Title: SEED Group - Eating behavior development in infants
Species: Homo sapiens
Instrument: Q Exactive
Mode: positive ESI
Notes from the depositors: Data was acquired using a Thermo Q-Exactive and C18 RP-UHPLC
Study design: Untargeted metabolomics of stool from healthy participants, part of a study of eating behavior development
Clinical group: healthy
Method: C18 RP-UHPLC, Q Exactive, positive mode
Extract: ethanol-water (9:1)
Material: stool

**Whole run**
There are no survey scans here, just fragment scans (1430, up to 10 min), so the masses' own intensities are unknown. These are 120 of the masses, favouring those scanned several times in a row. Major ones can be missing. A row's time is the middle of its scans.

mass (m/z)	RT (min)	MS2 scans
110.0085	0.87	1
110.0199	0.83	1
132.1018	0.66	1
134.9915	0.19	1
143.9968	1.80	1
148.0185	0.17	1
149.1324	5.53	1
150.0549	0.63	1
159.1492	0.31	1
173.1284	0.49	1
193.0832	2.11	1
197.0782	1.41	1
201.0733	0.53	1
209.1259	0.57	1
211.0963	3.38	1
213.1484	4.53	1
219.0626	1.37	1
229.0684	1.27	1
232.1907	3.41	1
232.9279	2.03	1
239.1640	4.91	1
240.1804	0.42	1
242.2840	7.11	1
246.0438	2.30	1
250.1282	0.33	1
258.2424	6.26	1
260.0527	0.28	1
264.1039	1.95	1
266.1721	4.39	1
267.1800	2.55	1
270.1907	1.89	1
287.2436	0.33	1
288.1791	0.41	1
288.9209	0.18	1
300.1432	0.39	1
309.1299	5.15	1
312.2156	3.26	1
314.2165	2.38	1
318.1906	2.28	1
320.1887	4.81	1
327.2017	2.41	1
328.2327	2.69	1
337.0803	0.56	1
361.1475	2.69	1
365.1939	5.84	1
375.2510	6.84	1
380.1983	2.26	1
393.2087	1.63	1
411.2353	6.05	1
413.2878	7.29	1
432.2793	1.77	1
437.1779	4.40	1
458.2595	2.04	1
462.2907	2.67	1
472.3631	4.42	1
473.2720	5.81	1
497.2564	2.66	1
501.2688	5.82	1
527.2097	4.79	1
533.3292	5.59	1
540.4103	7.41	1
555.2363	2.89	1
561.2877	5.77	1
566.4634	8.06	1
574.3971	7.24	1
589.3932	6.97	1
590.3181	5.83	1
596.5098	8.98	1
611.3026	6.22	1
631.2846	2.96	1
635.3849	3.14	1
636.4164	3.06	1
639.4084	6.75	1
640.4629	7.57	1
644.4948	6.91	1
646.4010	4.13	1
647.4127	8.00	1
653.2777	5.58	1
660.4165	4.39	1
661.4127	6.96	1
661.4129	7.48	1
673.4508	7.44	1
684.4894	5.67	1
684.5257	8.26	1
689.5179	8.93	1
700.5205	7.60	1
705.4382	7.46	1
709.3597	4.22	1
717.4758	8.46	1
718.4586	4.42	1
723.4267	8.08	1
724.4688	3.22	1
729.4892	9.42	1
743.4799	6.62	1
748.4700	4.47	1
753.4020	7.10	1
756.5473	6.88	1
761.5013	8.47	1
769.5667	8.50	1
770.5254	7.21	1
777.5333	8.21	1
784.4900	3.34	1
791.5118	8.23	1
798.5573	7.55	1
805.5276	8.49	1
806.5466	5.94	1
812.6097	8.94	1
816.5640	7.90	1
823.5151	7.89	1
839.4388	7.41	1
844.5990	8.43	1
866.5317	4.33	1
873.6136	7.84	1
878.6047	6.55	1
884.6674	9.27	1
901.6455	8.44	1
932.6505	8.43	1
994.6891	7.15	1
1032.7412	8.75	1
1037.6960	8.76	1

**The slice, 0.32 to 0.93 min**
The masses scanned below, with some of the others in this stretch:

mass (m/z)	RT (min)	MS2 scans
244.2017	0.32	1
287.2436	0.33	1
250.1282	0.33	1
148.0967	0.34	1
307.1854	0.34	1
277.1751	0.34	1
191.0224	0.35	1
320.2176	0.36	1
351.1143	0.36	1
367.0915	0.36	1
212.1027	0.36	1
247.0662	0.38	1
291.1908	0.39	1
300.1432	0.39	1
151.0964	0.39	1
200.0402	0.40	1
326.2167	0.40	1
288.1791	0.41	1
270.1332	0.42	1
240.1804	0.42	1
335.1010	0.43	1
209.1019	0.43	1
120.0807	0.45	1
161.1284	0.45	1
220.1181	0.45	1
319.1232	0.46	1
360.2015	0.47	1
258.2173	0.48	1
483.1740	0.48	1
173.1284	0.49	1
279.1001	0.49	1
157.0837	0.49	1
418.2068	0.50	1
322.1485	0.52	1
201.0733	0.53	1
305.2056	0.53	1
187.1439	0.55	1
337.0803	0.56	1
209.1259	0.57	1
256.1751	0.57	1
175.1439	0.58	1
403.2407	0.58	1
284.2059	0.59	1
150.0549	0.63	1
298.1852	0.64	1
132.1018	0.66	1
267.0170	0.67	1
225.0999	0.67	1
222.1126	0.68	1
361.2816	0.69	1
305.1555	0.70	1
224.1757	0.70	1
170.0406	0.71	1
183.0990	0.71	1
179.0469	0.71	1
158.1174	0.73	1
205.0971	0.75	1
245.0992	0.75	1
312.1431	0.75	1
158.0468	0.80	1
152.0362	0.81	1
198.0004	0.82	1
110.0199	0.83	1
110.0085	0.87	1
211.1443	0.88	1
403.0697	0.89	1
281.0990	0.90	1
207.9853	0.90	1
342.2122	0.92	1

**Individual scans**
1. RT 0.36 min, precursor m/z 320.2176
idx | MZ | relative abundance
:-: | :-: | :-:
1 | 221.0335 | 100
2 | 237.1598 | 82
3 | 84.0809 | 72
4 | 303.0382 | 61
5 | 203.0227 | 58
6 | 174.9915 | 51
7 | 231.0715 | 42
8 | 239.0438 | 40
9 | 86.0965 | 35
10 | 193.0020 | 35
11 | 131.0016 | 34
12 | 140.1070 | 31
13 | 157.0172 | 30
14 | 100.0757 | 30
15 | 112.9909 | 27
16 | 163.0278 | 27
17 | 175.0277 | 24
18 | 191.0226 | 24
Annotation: Best ion formula, uncertain: C14H30N3O5+. A better scan would help confirm this. Some main peaks are unassigned, so the spectrum may be mixed.

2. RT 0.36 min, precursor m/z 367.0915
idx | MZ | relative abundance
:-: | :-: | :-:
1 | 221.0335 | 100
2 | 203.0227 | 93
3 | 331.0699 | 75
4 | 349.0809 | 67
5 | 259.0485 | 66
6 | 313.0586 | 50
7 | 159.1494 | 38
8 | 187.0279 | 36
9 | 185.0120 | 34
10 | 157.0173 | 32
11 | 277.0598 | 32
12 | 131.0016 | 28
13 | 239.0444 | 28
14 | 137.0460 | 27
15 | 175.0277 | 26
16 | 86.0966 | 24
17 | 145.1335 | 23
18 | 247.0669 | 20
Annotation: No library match. Ranked ion formulas (unconfirmed): C11H19N4O8S+, score 0.24. Neutral losses: H2O to 349.0809, 2 H2O to 331.0699, C6H10O4 to 221.0335, C6H12O6 to 187.0279. Small ions: 159.1494 C8H19N2O+, 145.1335 C7H17N2O+, 137.0460 C5H5N4O+, 86.0966 C5H12N+.

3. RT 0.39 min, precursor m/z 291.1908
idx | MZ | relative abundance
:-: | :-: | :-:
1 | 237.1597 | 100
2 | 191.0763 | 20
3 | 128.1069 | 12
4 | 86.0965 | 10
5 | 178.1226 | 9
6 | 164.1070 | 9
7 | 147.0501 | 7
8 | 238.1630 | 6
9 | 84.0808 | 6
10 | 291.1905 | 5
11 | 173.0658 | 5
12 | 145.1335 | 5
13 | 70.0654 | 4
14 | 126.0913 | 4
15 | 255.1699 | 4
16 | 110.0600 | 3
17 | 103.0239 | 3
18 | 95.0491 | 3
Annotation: Ion C13H27N2O5+, likely [M+H]+ of C13H26N2O5; structure open.
Assigned peaks: 291.1905 C13H27N2O5+ precursor | 237.1597 C13H21N2O2+ (3 H2O lost) | 178.1226 C11H16NO+ | 164.1070 C10H14NO+ | 145.1335 C7H17N2O+ | 128.1069 C7H14NO+ | 86.0965 C5H12N+ | 84.0808 C5H10N+ | 70.0654 C4H8N+

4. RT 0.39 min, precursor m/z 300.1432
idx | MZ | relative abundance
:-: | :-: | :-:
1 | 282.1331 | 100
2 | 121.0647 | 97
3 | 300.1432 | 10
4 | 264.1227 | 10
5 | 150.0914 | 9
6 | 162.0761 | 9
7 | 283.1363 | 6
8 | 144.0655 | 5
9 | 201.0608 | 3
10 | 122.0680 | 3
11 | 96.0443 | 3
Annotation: Ion C14H22NO6+, likely [M+H]+ of C14H21NO6; structure open.
Candidates for C14H21NO6 [M+H]+, with the chance of each: Oc1ccc(CCNCC2(O)OCC(O)C(O)C2O)cc1 (in silico) 0.06 | OCC1OC(O)(CNCCc2ccc(O)cc2)C(O)C1O (in silico) 0.05 | other 0.89
Assigned peaks: 300.1432 C14H22NO6+ precursor | 282.1331 C14H20NO5+ (H2O lost) | 264.1227 C14H18NO4+ (2 H2O lost) | 162.0761 C6H12NO4+ | 150.0914 C9H12NO+ | 144.0655 C6H10NO3+ | 121.0647 C8H9O+

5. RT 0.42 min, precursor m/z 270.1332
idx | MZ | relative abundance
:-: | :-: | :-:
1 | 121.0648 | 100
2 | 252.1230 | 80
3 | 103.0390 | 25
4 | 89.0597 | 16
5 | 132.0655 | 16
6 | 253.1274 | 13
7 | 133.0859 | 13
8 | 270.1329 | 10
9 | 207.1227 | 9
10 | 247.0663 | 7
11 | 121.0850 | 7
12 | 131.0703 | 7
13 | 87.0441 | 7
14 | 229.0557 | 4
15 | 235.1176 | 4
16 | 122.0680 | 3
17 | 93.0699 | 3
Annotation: Ion C13H20NO5+, likely [M+H]+ of C13H19NO5; structure open.
Assigned peaks: 270.1329 C13H20NO5+ precursor | 252.1230 C13H18NO4+ (H2O lost) | 132.0655 C5H10NO3+ | 131.0703 C6H11O3+ | 121.0850 C5H13O3+ | 121.0648 C8H9O+ | 103.0390 C4H7O3+ | 89.0597 C4H9O2+ | 87.0441 C4H7O2+

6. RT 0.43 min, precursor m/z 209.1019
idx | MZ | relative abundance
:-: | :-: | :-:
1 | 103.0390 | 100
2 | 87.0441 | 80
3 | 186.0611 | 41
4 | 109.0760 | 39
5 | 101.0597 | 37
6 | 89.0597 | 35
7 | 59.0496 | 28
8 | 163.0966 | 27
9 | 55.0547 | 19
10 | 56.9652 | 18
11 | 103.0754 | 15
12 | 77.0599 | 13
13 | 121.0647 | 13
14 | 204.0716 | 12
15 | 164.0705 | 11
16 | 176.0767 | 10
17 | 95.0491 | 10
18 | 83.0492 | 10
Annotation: Composition C8H17O6+; not identified further.
Assigned peaks: 163.0966 C7H15O4+ (CH2O2 lost) | 103.0754 C5H11O2+ | 103.0390 C4H7O3+ | 101.0597 C5H9O2+ | 95.0491 C6H7O+ | 89.0597 C4H9O2+ | 87.0441 C4H7O2+ | 83.0492 C5H7O+ | 77.0599 C3H9O2+ | 59.0496 C3H7O+ | 55.0547 C4H7+

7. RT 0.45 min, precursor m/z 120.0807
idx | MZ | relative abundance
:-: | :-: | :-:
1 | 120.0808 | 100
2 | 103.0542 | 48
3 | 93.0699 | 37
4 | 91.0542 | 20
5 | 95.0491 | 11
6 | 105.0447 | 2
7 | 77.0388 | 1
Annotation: Composition C8H10N+; not identified further.
Assigned peaks: 120.0808 C8H10N+ precursor | 103.0542 C8H7+ (NH3 lost) | 93.0699 C7H9+ (HCN lost) | 91.0542 C7H7+ (CH3N lost)

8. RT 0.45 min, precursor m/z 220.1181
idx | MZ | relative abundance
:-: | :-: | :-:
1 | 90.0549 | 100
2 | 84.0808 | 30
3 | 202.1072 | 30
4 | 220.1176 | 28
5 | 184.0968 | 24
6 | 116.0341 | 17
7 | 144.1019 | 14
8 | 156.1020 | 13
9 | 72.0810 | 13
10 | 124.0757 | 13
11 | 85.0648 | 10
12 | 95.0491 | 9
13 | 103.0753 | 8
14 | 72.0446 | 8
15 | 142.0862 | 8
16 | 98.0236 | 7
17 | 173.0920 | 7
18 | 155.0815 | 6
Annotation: Formula C9H17NO5, ion [M+H]+. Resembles pantothenic acid (CC(C)(CO)C(O)C(=O)NCCC(=O)O) but not peak for peak; possibly an isomer. Belongs to Organooxygen compounds.
Assigned peaks: 220.1176 C9H18NO5+ precursor | 202.1072 C9H16NO4+ (H2O lost) | 184.0968 C9H14NO3+ (2 H2O lost) | 156.1020 C8H14NO2+ (CH2O2 + H2O lost) | 142.0862 C7H12NO2+ (C2H6O3 lost) | 124.0757 C7H10NO+ | 116.0341 C4H6NO3+ | 103.0753 C5H11O2+ | 98.0236 C4H4NO2+ | 95.0491 C6H7O+ | 90.0549 C3H8NO2+ | 85.0648 C5H9O+ | 72.0446 C3H6NO+

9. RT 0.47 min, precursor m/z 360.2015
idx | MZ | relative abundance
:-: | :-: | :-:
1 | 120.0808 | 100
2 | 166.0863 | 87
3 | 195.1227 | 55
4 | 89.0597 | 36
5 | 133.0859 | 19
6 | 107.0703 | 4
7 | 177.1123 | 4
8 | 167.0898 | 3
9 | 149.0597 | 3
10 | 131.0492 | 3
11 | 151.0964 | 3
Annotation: Formula only (level 4): ion C17H30NO7+; adduct uncertain.
Assigned peaks: 195.1227 C8H19O5+ | 166.0863 C9H12NO2+ | 89.0597 C4H9O2+

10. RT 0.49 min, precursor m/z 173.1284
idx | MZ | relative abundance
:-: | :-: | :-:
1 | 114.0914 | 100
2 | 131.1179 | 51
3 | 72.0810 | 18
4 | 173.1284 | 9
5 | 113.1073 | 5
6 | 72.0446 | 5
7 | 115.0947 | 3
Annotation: N-(4-acetamidobutyl)acetamide, C8H16N2O2, [M+H]+, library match (level 2). SMILES CC(=O)NCCCCNC(C)=O Stereochemistry is not determined. (Organic acids and derivatives > Carboxylic acids and derivatives).
Assigned peaks: 173.1284 C8H17N2O2+ precursor | 131.1179 C6H15N2O+ (C2H2O lost) | 114.0914 C6H12NO+ from *CCCCNC(C)=O | 113.1073 C6H13N2+ (C2H4O2 lost) | 72.0810 C4H10N+ | 72.0446 C3H6NO+

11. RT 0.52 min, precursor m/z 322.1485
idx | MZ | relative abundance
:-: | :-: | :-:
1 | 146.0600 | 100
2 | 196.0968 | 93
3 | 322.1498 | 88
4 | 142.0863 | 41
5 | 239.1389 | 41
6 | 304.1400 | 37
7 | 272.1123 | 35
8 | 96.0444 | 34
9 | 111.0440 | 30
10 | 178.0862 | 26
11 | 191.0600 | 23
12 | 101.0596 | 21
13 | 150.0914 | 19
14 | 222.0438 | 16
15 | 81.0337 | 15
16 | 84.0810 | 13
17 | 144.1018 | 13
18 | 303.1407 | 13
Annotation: Ion C13H24NO8+, likely [M+H]+ of C13H23NO8; structure open. A better scan would help confirm this.
Assigned peaks: 322.1498 C13H24NO8+ precursor | 304.1400 C13H22NO7+ (H2O lost) | 272.1123 C12H18NO6+ | 196.0968 C10H14NO3+ | 178.0862 C10H12NO2+ | 150.0914 C9H12NO+ | 146.0600 C9H8NO+ | 144.1018 C7H14NO2+ | 142.0863 C7H12NO2+ | 111.0440 C6H7O2+ | 101.0596 C5H9O2+ | 96.0444 C5H6NO+ | 84.0810 C5H10N+ | 81.0337 C5H5O+

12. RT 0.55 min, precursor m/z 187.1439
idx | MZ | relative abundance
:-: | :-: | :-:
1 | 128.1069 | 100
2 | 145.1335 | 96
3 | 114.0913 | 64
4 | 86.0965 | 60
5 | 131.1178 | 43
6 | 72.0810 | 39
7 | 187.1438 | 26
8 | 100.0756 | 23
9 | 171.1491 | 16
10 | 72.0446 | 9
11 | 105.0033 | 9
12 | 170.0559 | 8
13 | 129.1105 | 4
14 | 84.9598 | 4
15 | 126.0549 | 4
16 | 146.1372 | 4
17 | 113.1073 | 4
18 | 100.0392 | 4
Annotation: Ion C9H19N2O2+, likely [M+H]+ of C9H18N2O2; structure open. Likely class: Carboxylic acids and derivatives.
Assigned peaks: 187.1438 C9H19N2O2+ precursor | 145.1335 C7H17N2O+ (C2H2O lost) | 131.1178 C6H15N2O+ (C3H4O lost) | 128.1069 C7H14NO+ (C2H5NO lost) | 114.0913 C6H12NO+ (C3H7NO lost) | 100.0756 C5H10NO+ (C4H9NO lost) | 86.0965 C5H12N+ | 72.0810 C4H10N+ | 72.0446 C3H6NO+

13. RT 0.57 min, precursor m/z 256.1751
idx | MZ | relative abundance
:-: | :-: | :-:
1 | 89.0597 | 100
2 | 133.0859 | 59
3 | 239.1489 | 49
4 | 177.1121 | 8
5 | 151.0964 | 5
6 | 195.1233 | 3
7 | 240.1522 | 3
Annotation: C10H22O6, [M+NH4]+: pentaethylene glycol or an isomer (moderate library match). C(COCCOCCO)OCCOCCO.
Assigned peaks: 177.1121 C8H17O4+ | 89.0597 C4H9O2+

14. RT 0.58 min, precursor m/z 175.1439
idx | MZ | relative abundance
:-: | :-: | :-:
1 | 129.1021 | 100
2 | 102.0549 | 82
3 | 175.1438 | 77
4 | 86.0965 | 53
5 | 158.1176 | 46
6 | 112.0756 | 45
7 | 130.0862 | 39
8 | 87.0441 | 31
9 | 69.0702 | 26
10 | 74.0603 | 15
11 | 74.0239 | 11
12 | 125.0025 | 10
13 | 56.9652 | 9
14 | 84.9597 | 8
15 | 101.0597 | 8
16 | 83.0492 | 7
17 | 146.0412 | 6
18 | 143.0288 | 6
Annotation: Composition C8H19N2O2+; not identified further.
Assigned peaks: 175.1438 C8H19N2O2+ precursor | 158.1176 C8H16NO2+ (NH3 lost) | 130.0862 C6H12NO2+ (C2H7N lost) | 129.1021 C6H13N2O+ (C2H6O lost) | 112.0756 C6H10NO+ | 102.0549 C4H8NO2+ (C4H11N lost) | 101.0597 C5H9O2+ (C3H10N2 lost) | 87.0441 C4H7O2+ (C4H12N2 lost) | 86.0965 C5H12N+ (C3H7NO2 lost) | 83.0492 C5H7O+ | 74.0603 C3H8NO+ | 74.0239 C2H4NO2+ | 69.0702 C5H9+

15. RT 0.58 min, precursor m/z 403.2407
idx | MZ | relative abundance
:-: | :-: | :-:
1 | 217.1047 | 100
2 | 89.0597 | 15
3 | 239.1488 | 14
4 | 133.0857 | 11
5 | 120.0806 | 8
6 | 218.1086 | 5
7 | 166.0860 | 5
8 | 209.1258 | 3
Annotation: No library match. Formula: undetermined. Small ions: 120.0806 C8H10N+, 89.0597 C4H9O2+.

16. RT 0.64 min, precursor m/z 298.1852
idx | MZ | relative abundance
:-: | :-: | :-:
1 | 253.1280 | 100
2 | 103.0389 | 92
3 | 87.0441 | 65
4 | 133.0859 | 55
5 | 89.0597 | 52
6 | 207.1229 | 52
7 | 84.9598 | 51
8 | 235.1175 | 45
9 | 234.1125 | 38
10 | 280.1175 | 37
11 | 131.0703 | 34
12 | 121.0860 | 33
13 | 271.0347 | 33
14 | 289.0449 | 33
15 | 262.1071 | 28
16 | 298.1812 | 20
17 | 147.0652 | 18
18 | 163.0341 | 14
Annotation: Composition C12H28NO7+; not identified further.
Candidates for C12H24O7 [M+NH4]+, with the chance of each: CCOC(=O)COCCOCCOCCOCCO 0.10 | other 0.90
Assigned peaks: 253.1280 C10H21O7+ (C2H7N lost) | 235.1175 C10H19O6+ | 207.1229 C9H19O5+ (C3H9NO2 lost) | 147.0652 C6H11O4+ | 131.0703 C6H11O3+ | 121.0860 C5H13O3+ | 103.0389 C4H7O3+ | 89.0597 C4H9O2+ | 87.0441 C4H7O2+

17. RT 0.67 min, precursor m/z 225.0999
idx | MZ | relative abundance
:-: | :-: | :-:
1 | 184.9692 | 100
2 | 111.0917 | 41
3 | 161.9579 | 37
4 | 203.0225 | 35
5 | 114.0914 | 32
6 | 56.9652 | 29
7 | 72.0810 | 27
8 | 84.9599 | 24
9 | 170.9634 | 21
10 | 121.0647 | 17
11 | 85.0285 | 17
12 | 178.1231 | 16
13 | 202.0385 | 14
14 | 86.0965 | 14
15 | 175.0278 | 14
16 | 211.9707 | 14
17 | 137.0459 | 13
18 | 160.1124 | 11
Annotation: Composition C12H14N2NaO+; not identified further. Another ion of the same compound would help confirm this.

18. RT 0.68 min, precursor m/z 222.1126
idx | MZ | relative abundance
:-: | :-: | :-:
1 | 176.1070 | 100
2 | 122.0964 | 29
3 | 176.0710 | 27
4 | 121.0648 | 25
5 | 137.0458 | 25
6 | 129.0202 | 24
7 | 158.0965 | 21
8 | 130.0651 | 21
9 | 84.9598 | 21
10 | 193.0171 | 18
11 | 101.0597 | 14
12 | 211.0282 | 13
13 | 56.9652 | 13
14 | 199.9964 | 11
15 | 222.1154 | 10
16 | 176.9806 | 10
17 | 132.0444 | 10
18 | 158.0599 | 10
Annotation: Ion C12H16NO3+, likely [M+H]+ of C12H15NO3; structure open.
Candidates for C12H15NO3 [M+H]+, with the chance of each: 2-(2-oxopropylamino)-3-phenylpropanoic acid, CC(=O)CNC(Cc1ccccc1)C(=O)O 0.24 | 3-phenyl-2-(propanoylamino)propanoic acid, CCC(=O)NC(Cc1ccccc1)C(=O)O 0.03 | other 0.73
Assigned peaks: 176.1070 C11H14NO+ (CH2O2 lost) | 176.0710 C10H10NO2+ (C2H6O lost) | 158.0965 C11H12N+ (CH2O2 + H2O lost) | 158.0599 C10H8NO+ | 132.0444 C8H6NO+ (C4H10O2 lost) | 130.0651 C9H8N+ (C3H8O3 lost) | 122.0964 C8H12N+ | 121.0648 C8H9O+ | 101.0597 C5H9O2+

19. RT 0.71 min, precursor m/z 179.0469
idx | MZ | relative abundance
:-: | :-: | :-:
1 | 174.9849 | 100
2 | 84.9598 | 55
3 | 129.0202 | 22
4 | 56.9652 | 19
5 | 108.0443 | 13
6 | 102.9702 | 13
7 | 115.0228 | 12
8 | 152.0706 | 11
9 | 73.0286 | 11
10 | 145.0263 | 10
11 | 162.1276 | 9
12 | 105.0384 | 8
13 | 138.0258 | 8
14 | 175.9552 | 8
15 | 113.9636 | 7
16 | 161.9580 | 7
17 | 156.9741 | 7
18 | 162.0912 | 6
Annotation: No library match. Formula: undetermined. Small ions: 108.0443 C6H6NO+, 73.0286 C3H5O2+.

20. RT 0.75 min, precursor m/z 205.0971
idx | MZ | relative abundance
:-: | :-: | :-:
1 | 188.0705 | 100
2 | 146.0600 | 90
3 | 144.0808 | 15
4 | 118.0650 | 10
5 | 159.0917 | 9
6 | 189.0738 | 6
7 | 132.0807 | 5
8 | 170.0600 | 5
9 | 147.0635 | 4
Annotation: Tryptophan, C11H12N2O2, [M+H]+, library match (level 2). SMILES NC(Cc1c[nH]c2ccccc12)C(=O)O The isomer O=C(O)CNCc1c[nH]c2ccccc12 fits about as well. Compound class: Organoheterocyclic compounds > Indoles and derivatives.
Assigned peaks: 188.0705 C11H10NO2+ (NH3 lost) | 170.0600 C11H8NO+ (H2O + NH3 lost) | 159.0917 C10H11N2+ (CH2O2 lost) | 146.0600 C9H8NO+ (C2H5NO lost) | 144.0808 C10H10N+ (CH3NO2 lost) | 132.0807 C9H10N+ (C2H3NO2 lost) | 118.0650 C8H8N+ (C3H5NO2 lost)

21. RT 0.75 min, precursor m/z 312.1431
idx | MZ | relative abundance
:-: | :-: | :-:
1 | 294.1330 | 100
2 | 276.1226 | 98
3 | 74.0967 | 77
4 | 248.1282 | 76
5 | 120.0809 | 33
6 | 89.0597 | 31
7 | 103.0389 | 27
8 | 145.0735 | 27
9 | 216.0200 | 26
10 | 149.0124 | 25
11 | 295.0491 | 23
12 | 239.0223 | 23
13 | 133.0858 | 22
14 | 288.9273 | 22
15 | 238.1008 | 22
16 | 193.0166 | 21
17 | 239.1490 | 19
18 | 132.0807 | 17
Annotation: Best ion formula, uncertain: C15H22NO6+.
Assigned peaks: 294.1330 C15H20NO5+ (H2O lost) | 276.1226 C15H18NO4+ (2 H2O lost) | 248.1282 C14H18NO3+ (CH2O2 + H2O lost) | 132.0807 C9H10N+ | 120.0809 C8H10N+ | 103.0389 C4H7O3+ | 89.0597 C4H9O2+ | 74.0967 C4H12N+

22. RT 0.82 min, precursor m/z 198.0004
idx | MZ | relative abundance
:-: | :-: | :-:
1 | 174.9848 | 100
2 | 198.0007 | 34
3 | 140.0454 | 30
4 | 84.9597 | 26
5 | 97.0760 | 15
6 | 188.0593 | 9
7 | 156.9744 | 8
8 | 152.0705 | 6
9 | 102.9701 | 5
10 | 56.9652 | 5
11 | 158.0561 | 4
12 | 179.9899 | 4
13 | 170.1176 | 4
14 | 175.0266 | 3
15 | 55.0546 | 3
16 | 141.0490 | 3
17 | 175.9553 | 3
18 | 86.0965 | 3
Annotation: Reads as calcium adduct ion (CaC5H8N3OS+).

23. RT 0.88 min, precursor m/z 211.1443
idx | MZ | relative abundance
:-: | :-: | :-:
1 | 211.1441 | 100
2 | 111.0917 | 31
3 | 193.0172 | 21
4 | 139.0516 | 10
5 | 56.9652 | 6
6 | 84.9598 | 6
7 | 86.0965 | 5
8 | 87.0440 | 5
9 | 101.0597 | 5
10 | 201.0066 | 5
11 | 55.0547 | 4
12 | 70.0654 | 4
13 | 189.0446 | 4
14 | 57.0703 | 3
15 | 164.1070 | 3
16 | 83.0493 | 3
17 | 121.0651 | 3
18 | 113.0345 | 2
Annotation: Best ion formula, uncertain: C11H19N2O2+.
Assigned peaks: 211.1441 C11H19N2O2+ precursor | 164.1070 C10H14NO+ (CH5NO lost) | 121.0651 C8H9O+ (C3H10N2O lost) | 113.0345 C4H5N2O2+ (C7H14 lost) | 111.0917 C6H11N2+ | 101.0597 C5H9O2+ | 87.0440 C4H7O2+ | 86.0965 C5H12N+ | 83.0493 C5H7O+ | 70.0654 C4H8N+ | 57.0703 C4H9+ | 55.0547 C4H7+

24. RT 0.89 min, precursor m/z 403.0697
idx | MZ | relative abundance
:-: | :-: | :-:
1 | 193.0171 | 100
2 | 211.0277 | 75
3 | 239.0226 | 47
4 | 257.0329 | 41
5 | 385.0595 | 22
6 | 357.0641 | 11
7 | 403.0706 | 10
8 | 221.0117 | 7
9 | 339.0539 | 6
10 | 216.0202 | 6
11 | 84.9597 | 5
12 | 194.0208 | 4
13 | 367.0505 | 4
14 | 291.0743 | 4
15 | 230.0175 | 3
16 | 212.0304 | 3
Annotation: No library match. Formula: undetermined. Neutral losses: H2O to 385.0595, CH2O2 to 357.0641.

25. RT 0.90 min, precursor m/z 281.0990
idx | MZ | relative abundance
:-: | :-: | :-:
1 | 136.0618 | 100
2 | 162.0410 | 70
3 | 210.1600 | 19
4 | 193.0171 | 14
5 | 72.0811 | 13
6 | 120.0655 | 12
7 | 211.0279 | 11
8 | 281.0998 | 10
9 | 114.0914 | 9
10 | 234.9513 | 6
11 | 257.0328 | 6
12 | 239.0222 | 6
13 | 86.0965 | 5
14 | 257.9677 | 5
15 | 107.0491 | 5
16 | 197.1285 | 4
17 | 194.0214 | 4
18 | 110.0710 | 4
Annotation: [M+H]+ of C10H12N6O4; best candidate, uncertain: 3-hydroxy-2-(7H-purin-6-ylcarbamoylamino)butanoic acid, CC(O)C(NC(=O)Nc1ncnc2nc[nH]c12)C(=O)O.
Candidates for C10H12N6O4 [M+H]+, with the chance of each: 3-hydroxy-2-(7H-purin-6-ylcarbamoylamino)butanoic acid, CC(O)C(NC(=O)Nc1ncnc2nc[nH]c12)C(=O)O 0.59 | other 0.41
Assigned peaks: 281.0998 C10H13N6O4+ precursor | 162.0410 C6H4N5O+ | 136.0618 C5H6N5+ | 120.0655 C4H10NO3+ | 72.0811 C4H10N+

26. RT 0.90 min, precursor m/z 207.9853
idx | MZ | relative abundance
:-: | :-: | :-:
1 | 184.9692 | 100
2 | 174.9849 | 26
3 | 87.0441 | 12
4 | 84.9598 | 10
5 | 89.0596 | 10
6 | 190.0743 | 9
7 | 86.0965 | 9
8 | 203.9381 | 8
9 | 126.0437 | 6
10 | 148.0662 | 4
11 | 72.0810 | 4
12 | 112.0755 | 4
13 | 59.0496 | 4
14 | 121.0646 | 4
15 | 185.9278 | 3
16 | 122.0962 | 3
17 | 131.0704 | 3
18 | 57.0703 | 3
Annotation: Reads as calcium adduct ion (CaC6H6N3OS+).

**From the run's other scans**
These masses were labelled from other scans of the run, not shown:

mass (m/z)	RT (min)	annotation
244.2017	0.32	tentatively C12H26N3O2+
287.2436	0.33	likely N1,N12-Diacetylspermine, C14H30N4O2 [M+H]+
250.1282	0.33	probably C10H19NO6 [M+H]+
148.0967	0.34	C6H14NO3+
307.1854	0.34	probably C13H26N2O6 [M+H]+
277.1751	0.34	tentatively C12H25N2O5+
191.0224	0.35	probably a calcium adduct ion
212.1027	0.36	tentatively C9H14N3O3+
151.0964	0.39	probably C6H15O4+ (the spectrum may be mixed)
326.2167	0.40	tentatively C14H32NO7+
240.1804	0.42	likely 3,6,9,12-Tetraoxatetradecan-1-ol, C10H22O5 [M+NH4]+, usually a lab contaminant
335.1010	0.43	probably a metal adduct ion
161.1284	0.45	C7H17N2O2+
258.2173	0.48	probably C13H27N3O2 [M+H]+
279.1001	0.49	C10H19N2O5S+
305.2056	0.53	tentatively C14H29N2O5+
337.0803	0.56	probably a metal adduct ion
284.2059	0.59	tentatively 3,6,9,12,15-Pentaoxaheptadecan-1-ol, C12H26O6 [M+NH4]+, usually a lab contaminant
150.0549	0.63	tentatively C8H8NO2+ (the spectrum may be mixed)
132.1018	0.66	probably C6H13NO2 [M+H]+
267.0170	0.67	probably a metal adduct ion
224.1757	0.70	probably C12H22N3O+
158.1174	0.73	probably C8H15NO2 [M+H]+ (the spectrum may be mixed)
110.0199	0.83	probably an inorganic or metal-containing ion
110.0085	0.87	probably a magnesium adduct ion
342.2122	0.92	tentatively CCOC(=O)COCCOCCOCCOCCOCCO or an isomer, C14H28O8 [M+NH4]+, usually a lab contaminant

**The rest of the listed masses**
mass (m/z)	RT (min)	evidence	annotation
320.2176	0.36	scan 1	tentatively C14H30N3O5+ (the spectrum may be mixed)
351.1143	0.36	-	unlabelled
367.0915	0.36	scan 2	unlabelled
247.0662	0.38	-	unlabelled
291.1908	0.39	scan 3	probably C13H26N2O5 [M+H]+
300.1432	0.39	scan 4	probably C14H21NO6 [M+H]+
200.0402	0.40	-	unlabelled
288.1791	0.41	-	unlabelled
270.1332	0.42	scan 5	probably C13H19NO5 [M+H]+
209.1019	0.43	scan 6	C8H17O6+
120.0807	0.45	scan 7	C8H10N+
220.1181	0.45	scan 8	tentatively pantothenic acid or an isomer, C9H17NO5 [M+H]+
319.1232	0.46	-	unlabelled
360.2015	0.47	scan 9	C17H30NO7+
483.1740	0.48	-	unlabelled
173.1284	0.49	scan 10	putatively N-(4-acetamidobutyl)acetamide, C8H16N2O2 [M+H]+
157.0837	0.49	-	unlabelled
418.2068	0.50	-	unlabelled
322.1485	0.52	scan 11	probably C13H23NO8 [M+H]+
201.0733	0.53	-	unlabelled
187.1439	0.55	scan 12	probably C9H18N2O2 [M+H]+
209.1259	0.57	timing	probably [M+Na]+ of the molecule that gives 187.1439 (C9H18N2O2)
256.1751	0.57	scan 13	tentatively pentaethylene glycol or an isomer, C10H22O6 [M+NH4]+, usually a lab contaminant
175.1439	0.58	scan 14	C8H19N2O2+
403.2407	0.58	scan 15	unlabelled
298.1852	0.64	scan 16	C12H28NO7+
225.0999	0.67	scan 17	probably C12H14N2NaO+
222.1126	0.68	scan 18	probably C12H15NO3 [M+H]+
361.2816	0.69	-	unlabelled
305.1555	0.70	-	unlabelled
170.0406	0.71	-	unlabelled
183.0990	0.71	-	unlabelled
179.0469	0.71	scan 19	unlabelled
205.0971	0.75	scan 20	putatively Tryptophan or an isomer, C11H12N2O2 [M+H]+
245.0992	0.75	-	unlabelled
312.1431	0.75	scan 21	tentatively C15H22NO6+
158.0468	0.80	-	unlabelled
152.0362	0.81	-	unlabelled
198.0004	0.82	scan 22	probably a calcium adduct ion
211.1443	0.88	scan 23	tentatively C11H19N2O2+
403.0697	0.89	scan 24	unlabelled
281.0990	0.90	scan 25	tentatively 3-hydroxy-2-(7H-purin-6-ylcarbamoylamino)butanoic acid, C10H12N6O4 [M+H]+
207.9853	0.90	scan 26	probably a calcium adduct ion

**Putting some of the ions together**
- At 0.55 min, 2 masses probably come from one molecule, C9H18N2O2: 187.1439 [M+H]+ and 209.1259 [M+Na]+.